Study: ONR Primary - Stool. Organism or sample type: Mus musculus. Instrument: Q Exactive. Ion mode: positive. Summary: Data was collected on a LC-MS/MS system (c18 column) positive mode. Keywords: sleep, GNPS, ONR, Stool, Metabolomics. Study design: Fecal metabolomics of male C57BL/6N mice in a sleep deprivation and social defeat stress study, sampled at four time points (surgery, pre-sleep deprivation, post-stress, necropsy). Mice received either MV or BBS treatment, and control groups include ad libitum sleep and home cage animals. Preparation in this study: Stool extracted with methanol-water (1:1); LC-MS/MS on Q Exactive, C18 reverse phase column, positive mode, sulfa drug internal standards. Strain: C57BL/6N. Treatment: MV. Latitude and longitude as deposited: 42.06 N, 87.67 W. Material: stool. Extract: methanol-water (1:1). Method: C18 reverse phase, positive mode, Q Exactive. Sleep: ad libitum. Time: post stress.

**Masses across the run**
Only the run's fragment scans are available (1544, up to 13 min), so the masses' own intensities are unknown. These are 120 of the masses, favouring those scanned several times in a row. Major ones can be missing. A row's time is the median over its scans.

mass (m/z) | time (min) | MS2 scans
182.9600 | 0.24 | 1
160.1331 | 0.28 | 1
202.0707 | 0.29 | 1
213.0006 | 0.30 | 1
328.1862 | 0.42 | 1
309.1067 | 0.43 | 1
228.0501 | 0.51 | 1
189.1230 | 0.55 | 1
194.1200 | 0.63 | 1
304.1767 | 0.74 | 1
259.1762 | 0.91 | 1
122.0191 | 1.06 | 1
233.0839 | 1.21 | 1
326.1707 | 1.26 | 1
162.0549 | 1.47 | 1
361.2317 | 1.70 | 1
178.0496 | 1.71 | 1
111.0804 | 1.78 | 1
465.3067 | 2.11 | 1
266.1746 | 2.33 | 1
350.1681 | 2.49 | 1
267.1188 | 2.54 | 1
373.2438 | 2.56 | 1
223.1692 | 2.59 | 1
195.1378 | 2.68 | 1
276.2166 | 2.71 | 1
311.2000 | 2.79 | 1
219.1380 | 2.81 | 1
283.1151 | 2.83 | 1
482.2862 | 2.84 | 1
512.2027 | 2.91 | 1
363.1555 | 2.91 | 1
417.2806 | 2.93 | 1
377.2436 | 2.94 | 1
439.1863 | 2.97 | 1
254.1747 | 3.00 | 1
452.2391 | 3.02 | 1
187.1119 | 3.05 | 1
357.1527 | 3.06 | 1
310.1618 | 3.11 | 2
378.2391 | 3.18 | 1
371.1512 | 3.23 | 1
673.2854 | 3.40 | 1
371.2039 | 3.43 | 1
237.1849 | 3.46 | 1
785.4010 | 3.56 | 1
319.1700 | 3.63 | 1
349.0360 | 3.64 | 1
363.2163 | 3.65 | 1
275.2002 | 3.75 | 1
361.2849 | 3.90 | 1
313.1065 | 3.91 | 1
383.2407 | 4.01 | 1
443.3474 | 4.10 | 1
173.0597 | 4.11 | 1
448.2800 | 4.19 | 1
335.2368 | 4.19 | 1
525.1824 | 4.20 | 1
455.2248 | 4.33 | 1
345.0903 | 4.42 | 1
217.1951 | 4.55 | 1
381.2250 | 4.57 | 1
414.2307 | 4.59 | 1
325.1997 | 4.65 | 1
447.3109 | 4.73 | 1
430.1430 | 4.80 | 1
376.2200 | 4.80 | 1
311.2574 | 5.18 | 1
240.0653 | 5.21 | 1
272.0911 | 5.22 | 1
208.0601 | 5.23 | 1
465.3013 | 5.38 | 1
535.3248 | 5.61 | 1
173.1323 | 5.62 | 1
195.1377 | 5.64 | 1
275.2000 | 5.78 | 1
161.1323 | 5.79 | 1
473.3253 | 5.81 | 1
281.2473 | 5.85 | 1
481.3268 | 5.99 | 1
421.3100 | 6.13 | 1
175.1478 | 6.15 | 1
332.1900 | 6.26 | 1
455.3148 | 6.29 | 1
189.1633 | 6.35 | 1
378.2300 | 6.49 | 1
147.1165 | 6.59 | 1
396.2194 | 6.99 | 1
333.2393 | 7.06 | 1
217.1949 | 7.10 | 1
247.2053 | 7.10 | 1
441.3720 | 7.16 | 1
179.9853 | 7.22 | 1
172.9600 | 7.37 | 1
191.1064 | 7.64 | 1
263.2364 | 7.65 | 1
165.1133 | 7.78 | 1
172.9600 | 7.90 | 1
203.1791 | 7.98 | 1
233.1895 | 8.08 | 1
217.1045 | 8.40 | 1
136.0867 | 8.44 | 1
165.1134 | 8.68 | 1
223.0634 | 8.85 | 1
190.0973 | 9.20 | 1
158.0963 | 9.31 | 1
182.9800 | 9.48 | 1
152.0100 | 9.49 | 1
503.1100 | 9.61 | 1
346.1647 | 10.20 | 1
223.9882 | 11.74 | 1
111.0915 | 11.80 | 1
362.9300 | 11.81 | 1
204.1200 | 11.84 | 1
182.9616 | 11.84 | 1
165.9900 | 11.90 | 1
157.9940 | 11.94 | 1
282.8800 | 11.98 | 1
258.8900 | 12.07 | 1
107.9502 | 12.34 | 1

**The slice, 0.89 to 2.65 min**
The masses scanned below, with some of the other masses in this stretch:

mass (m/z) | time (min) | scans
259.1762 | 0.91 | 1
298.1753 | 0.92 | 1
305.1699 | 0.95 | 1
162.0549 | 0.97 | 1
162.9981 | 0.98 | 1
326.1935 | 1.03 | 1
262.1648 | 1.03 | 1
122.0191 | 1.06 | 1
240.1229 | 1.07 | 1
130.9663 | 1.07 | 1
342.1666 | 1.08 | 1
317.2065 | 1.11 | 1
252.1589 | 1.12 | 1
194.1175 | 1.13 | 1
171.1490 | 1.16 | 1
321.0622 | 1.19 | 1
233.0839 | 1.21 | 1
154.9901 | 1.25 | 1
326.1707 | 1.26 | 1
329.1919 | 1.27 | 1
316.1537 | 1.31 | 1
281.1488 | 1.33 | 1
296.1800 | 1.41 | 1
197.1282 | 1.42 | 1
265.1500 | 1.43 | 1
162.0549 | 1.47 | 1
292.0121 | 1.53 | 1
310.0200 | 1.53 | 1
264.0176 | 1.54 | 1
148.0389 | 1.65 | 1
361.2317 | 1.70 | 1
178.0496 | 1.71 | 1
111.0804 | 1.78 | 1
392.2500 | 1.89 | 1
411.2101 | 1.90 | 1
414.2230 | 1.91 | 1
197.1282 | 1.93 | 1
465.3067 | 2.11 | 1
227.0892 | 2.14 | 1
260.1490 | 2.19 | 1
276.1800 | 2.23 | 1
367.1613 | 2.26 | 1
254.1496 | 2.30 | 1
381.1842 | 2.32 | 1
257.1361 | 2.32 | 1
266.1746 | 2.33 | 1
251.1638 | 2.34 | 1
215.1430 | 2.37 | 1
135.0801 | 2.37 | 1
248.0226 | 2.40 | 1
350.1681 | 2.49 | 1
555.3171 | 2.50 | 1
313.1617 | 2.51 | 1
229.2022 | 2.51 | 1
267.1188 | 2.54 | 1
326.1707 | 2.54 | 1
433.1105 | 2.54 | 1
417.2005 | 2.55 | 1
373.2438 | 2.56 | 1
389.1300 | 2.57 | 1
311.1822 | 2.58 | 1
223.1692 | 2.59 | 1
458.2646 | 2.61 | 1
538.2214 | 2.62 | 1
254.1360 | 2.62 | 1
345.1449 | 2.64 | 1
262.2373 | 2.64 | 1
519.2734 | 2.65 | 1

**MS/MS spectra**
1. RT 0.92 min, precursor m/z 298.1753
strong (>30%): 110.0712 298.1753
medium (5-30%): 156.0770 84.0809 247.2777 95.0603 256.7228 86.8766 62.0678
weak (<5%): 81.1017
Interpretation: C14H24N3O4+; most likely C14H23N3O4 as [M+H]+. No structure assigned.
Assigned peaks:
  84.0809: C5H10N+
  95.0603: C5H7N2+
  110.0712: C5H8N3+ (loss of C9H16O4)
  156.0770: C6H10N3O2+ (loss of C8H14O2)
  298.1753: precursor

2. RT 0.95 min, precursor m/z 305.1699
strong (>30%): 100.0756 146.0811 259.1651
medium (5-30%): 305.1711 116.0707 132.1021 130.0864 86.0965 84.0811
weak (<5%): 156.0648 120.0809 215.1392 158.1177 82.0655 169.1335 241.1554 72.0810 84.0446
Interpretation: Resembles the [M+H]+ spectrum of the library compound (CC(NC(C(=O)O)C(C)O)C(=O)O, m/z 192.0866); the precursor differs by +C6H11NO. (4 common, 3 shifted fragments) Likely C13H24N2O6, observed as [M+H]+. Treat the relationship as a lead only.
Assigned peaks:
  82.0655: C5H8N+
  84.0811: C5H10N+
  100.0756: C5H10NO+
  146.0811: C6H12NO3+ (loss of C7H13NO3)
  156.0648: C7H10NO3+ (loss of C6H15NO3)
  169.1335: C9H17N2O+ (loss of C4H8O5)
  215.1392: C10H19N2O3+ (loss of C3H6O3)
  241.1554: C12H21N2O3+ (loss of CH2O2 + H2O)
  259.1651: C12H23N2O4+ (loss of CH2O2)
  305.1711: precursor

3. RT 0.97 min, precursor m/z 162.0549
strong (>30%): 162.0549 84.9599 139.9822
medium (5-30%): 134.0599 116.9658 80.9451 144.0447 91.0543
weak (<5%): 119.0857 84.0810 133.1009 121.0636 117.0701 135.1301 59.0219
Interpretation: Ion formula C9H8NO2+; adduct and structure open. A better scan would help confirm this.

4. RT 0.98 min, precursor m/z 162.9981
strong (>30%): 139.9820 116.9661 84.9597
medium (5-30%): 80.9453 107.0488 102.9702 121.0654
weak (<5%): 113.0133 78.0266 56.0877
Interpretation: Reads as inorganic or metal-containing ion.

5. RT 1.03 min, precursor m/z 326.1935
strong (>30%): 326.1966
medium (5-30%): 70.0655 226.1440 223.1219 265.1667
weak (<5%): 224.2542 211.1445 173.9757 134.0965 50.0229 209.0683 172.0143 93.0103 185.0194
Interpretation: Low-mass fragments fit 134.0965 C9H12N+, 70.0655 C4H8N+. Often a marker: 70.0655 (proline immonium); isomers are possible. No formula scored well. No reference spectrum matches.

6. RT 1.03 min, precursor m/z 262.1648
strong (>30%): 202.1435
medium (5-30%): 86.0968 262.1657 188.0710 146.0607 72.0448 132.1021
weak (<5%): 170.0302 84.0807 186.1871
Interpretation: C12H24NO5+; most likely C12H23NO5 as [M+H]+. No structure assigned.
Assigned peaks:
  72.0448: C3H6NO+ (loss of C9H18O4)
  86.0968: C5H12N+ (loss of C7H12O5)
  132.1021: C6H14NO2+ (loss of C6H10O3)
  146.0607: C9H8NO+
  202.1435: C10H20NO3+ (loss of C2H4O2)
  262.1657: precursor

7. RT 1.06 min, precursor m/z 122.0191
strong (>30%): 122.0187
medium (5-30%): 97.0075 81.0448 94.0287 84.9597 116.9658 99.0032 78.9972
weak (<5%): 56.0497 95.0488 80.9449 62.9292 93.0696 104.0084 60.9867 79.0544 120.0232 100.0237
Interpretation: Neutral losses: H2O to 104.0084. No formula scored well. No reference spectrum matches.

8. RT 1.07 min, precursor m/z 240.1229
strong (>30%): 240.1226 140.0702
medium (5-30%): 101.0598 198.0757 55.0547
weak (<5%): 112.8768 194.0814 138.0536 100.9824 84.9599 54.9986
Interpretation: C12H18NO4+; most likely C12H17NO4 as [M+H]+. No structure assigned. A better scan would help confirm this.
Assigned peaks:
  55.0547: C4H7+ (loss of C8H11NO4)
  101.0598: C5H9O2+ (loss of C7H9NO2)
  140.0702: C7H10NO2+ (loss of C5H8O2)
  194.0814: C10H12NO3+ (loss of C2H6O)
  198.0757: C9H12NO4+ (loss of C3H6)
  240.1226: precursor

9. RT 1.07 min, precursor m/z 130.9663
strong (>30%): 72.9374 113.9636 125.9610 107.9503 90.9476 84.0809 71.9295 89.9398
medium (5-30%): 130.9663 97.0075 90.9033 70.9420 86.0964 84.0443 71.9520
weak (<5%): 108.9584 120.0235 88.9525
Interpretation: Reads as inorganic or metal-containing ion.

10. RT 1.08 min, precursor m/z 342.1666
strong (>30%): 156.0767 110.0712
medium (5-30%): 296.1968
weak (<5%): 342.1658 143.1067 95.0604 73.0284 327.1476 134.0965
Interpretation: Ion formula probably C15H24N3O6+. A better scan would help confirm this.
Assigned peaks:
  110.0712: C5H8N3+
  143.1067: C8H15O2+ (loss of C7H9N3O4)
  156.0767: C6H10N3O2+ (loss of C9H14O4)
  342.1658: precursor

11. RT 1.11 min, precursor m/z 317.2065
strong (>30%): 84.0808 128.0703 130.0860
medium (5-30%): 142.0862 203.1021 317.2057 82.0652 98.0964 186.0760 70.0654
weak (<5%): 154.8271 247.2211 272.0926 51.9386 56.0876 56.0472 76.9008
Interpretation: C15H29N2O5+; most likely C15H28N2O5 as [M+H]+. No structure assigned.
Assigned peaks:
  70.0654: C4H8N+
  82.0652: C5H8N+
  84.0808: C5H10N+
  98.0964: C6H12N+
  128.0703: C6H10NO2+ (loss of C9H19NO3)
  130.0860: C6H12NO2+ (loss of C9H17NO3)
  142.0862: C7H12NO2+ (loss of C8H17NO3)
  186.0760: C8H12NO4+ (loss of C7H17NO)
  203.1021: C8H15N2O4+ (loss of C7H14O)
  317.2057: precursor

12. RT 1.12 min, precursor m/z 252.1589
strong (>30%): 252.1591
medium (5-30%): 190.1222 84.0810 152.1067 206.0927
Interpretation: Ion formula probably C14H22NO3+. A better scan would help confirm this.
Assigned peaks:
  84.0810: C5H10N+ (loss of C9H12O3)
  152.1067: C9H14NO+ (loss of C5H8O2)
  190.1222: C12H16NO+ (loss of C2H6O2)
  206.0927: C12H14O3+•
  252.1591: precursor

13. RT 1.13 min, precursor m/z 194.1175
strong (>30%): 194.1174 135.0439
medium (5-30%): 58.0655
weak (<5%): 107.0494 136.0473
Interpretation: C11H16NO2+; most likely C11H16NO2 as [M]+. No structure assigned.
Assigned peaks:
  58.0655: C3H8N+ (loss of C8H8O2)
  107.0494: C7H7O+ (loss of C4H9NO)
  135.0439: C8H7O2+ (loss of C3H9N)
  194.1174: precursor
Structure candidates for C11H16NO2 [M]+, most likely first:
  (4-carboxyphenyl)methyl-trimethylazanium, C[N+](C)(C)Cc1ccc(C(=O)O)cc1 0.50
  (3-carboxyphenyl)methyl-trimethylazanium, C[N+](C)(C)Cc1cccc(C(=O)O)c1 0.06
  other 0.44

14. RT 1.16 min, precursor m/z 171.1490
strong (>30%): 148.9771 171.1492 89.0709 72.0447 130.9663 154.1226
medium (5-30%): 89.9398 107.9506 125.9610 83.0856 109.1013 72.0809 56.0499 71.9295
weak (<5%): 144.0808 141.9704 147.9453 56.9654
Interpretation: Ion formula probably C9H19N2O+.
Assigned peaks:
  56.0499: C3H6N+ (loss of C6H13NO)
  72.0447: C3H6NO+ (loss of C6H13N)
  72.0809: C4H10N+ (loss of C5H9NO)
  83.0856: C6H11+ (loss of C3H8N2O)
  89.0709: C3H9N2O+ (loss of C6H10)
  109.1013: C8H13+ (loss of CH6N2O)
  154.1226: C9H16NO+ (loss of NH3)
  171.1492: precursor

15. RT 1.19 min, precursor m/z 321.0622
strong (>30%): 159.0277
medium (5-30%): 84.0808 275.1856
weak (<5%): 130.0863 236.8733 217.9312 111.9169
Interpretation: Tentatively 5'-Methylthioinosine, CSCC1OC(n2cnc3c(=O)[nH]cnc32)C(O)C1O (C11H14N4O4S, [M+Na]+).
Assigned peaks:
  84.0808: C5H10N+
  130.0863: C6H12NO2+ (loss of C5H2N3NaO2S)
  159.0277: C5H4N4NaO+ (loss of C6H10O3S)
Structure candidates for C11H14N4O4S [M+Na]+, most likely first:
  5'-Methylthioinosine, CSCC1OC(n2cnc3c(=O)[nH]cnc32)C(O)C1O 0.54
  CC1(n2cnc3c(=O)[nH]cnc32)OC(CO)C(O)C1S 0.05
  CSC1OC(Cn2cnc3c(=O)[nH]cnc32)C(O)C1O 0.04
  other 0.37

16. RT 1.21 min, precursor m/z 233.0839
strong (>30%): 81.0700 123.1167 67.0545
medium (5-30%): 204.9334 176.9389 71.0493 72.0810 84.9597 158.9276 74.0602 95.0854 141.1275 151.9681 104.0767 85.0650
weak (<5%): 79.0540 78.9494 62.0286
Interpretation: Low-mass fragments fit 141.1275 C9H17O+, 123.1167 C9H15+, 95.0854 C7H11+, 85.0650 C5H9O+, 81.0700 C6H9+, 71.0493 C4H7O+, 67.0545 C5H7+. No formula scored well. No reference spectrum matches.

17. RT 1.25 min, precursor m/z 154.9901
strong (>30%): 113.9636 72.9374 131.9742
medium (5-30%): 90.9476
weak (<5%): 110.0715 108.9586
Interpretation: Reads as inorganic or metal-containing ion.

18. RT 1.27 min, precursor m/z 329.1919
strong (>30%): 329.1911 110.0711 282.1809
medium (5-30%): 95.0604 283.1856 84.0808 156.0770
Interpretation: Low-mass fragments fit 110.0711 C5H8N3+, 95.0604 C5H7N2+, 84.0808 C5H10N+. Often a marker: 110.0711 (histidine immonium); isomers are possible. Candidate ion formulas, none certain: C13H25N6O4+, score 0.10. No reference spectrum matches.

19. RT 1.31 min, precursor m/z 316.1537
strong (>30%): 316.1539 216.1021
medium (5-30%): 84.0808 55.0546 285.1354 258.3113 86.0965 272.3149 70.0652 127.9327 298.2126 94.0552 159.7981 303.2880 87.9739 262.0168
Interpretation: Ion formula probably C18H22NO4+.
Assigned peaks:
  55.0546: C4H7+
  70.0652: C4H8N+
  84.0808: C5H10N+
  86.0965: C5H12N+
  216.1021: C13H14NO2+ (loss of C5H8O2)
  285.1354: C17H19NO3+•
  316.1539: precursor

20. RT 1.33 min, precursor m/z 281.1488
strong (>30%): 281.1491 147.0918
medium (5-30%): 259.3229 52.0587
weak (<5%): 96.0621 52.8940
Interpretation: C14H21N2O4+; most likely C14H20N2O4 as [M+H]+. No structure assigned. A better scan would help confirm this.
Assigned peaks:
  147.0918: C9H11N2+ (loss of C5H10O4)
  281.1491: precursor

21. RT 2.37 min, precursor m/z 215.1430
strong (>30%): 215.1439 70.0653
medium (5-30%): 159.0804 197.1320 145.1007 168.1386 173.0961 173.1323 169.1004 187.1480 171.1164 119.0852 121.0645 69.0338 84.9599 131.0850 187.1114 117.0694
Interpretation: Neutral losses: H2O to 197.1320, C2H2O to 173.1323, C3H6 to 173.0961, C4H8 to 159.0804. Low-mass fragments fit 173.1323 C13H17+, 171.1164 C13H15+, 169.1004 C13H13+, 145.1007 C11H13+, 131.0850 C10H11+, 121.0645 C8H9O+, 119.0852 C9H11+, 117.0694 C9H9+, 69.0338 C4H5O+. No formula scored well. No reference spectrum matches.

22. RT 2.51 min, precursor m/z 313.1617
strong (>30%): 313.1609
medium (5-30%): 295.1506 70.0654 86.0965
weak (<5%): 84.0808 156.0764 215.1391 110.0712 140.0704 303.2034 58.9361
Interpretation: Level 4: C12H20N6O4 | [M+H]+.
Assigned peaks:
  70.0654: C4H8N+
  84.0808: C5H10N+
  86.0965: C5H12N+
  110.0712: C5H8N3+
  140.0704: C7H10NO2+ (loss of C5H11N5O2)
  156.0764: C6H10N3O2+ (loss of C6H11N3O2)
  215.1391: C10H19N2O3+ (loss of C2H2N4O)
  295.1506: C12H19N6O3+ (loss of H2O)
  313.1609: precursor

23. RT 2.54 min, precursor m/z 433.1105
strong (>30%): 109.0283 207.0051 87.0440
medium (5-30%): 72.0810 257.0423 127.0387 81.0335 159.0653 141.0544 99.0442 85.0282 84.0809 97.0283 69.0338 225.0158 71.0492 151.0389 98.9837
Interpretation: Low-mass fragments fit 159.0653 C7H11O4+, 141.0544 C7H9O3+, 127.0387 C6H7O3+, 109.0283 C6H5O2+, 99.0442 C5H7O2+, 97.0283 C5H5O2+, 87.0440 C4H7O2+, 85.0282 C4H5O2+, 84.0809 C5H10N+, 81.0335 C5H5O+, 72.0810 C4H10N+, 71.0492 C4H7O+, 69.0338 C4H5O+. Candidate ion formulas, none certain: C15H22N4O9P+, score 0.10. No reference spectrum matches.

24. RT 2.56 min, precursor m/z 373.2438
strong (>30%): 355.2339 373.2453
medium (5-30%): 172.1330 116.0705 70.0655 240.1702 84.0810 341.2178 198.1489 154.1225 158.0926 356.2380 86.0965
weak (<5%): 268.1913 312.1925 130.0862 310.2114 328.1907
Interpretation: Best formula C17H32N4O5 as [M+H]+; not identified further.
Assigned peaks:
  70.0655: C4H8N+
  84.0810: C5H10N+
  86.0965: C5H12N+
  116.0705: C5H10NO2+
  154.1225: C9H16NO+
  158.0926: C6H12N3O2+
  172.1330: C9H18NO2+
  198.1489: C11H20NO2+ (loss of C6H13N3O3)
  240.1702: C12H22N3O2+ (loss of C5H11NO3)
  341.2178: C16H29N4O4+ (loss of CH4O)
  355.2339: C17H31N4O4+ (loss of H2O)
  373.2453: precursor

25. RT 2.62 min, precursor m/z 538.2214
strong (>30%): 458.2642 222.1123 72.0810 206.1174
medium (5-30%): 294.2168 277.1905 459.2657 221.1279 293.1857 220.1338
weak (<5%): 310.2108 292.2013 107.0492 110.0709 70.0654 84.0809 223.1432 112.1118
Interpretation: C25H36N3O8S+; most likely C25H35N3O8S as [M+H]+. No structure assigned.
Assigned peaks:
  72.0810: C4H10N+
  206.1174: C12H16NO2+
  220.1338: C13H18NO2+
  221.1279: C12H17N2O2+
  222.1123: C12H16NO3+
  277.1905: C16H25N2O2+
  293.1857: C16H25N2O3+
  294.2168: C16H28N3O2+
  458.2642: C25H36N3O5+ (loss of SO3)

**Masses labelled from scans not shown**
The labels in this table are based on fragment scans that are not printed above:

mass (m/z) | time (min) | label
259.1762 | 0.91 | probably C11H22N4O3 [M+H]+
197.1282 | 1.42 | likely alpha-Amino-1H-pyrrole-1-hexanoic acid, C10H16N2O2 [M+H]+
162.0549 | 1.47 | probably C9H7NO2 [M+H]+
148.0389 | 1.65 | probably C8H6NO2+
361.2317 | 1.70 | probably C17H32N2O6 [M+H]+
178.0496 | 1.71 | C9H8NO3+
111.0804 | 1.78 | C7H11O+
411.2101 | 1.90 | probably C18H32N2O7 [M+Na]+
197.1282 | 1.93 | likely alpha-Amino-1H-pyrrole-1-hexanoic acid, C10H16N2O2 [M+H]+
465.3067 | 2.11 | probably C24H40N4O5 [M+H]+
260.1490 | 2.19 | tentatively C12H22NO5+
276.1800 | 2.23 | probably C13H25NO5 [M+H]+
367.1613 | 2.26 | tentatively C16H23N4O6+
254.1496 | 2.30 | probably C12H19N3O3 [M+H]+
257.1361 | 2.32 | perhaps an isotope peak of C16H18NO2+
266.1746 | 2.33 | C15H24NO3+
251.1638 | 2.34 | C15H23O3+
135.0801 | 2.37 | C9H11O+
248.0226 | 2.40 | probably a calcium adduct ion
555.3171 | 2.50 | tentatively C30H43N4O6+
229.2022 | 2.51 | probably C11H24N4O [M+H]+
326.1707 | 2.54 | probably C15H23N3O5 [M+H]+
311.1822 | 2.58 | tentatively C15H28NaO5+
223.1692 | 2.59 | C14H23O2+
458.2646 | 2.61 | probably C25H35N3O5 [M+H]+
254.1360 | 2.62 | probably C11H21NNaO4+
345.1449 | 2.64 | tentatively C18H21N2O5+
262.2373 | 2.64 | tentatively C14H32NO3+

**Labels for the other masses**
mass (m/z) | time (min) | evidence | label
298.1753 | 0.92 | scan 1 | probably C14H23N3O4 [M+H]+
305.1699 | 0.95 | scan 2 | probably C13H24N2O6 [M+H]+
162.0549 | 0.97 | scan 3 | probably C9H8NO2+
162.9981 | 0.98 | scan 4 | probably an inorganic or metal-containing ion
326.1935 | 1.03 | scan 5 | not assigned
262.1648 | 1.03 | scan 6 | probably C12H23NO5 [M+H]+
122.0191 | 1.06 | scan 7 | not assigned
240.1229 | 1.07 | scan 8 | probably C12H17NO4 [M+H]+
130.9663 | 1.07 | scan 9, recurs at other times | probably an inorganic or metal-containing ion (perhaps background, or a peak's tail)
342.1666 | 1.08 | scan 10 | tentatively C15H24N3O6+
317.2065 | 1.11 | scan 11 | probably C15H28N2O5 [M+H]+
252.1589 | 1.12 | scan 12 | tentatively C14H22NO3+
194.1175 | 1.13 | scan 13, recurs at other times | probably C11H16NO2 [M]+ (perhaps background, or a peak's tail)
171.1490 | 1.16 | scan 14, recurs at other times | tentatively C9H19N2O+ (perhaps background, or a peak's tail)
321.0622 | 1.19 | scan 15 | tentatively 5'-Methylthioinosine, C11H14N4O4S [M+Na]+
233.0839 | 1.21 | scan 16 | not assigned
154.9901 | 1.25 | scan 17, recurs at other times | probably an inorganic or metal-containing ion (perhaps background, or a peak's tail)
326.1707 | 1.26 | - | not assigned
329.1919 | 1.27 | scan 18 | not assigned
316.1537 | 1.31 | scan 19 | tentatively C18H22NO4+
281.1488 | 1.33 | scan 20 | probably C14H20N2O4 [M+H]+
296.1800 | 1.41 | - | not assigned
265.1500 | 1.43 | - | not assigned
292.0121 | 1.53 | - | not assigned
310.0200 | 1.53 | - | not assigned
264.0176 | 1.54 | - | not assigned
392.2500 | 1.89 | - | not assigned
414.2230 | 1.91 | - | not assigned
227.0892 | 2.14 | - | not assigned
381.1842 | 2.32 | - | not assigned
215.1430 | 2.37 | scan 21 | not assigned
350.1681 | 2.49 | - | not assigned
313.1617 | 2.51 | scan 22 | probably C12H20N6O4 [M+H]+
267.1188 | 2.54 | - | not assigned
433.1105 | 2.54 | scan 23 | not assigned
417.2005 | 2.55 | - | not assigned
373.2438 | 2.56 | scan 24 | probably C17H32N4O5 [M+H]+
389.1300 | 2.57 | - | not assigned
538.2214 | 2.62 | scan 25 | probably C25H35N3O8S [M+H]+
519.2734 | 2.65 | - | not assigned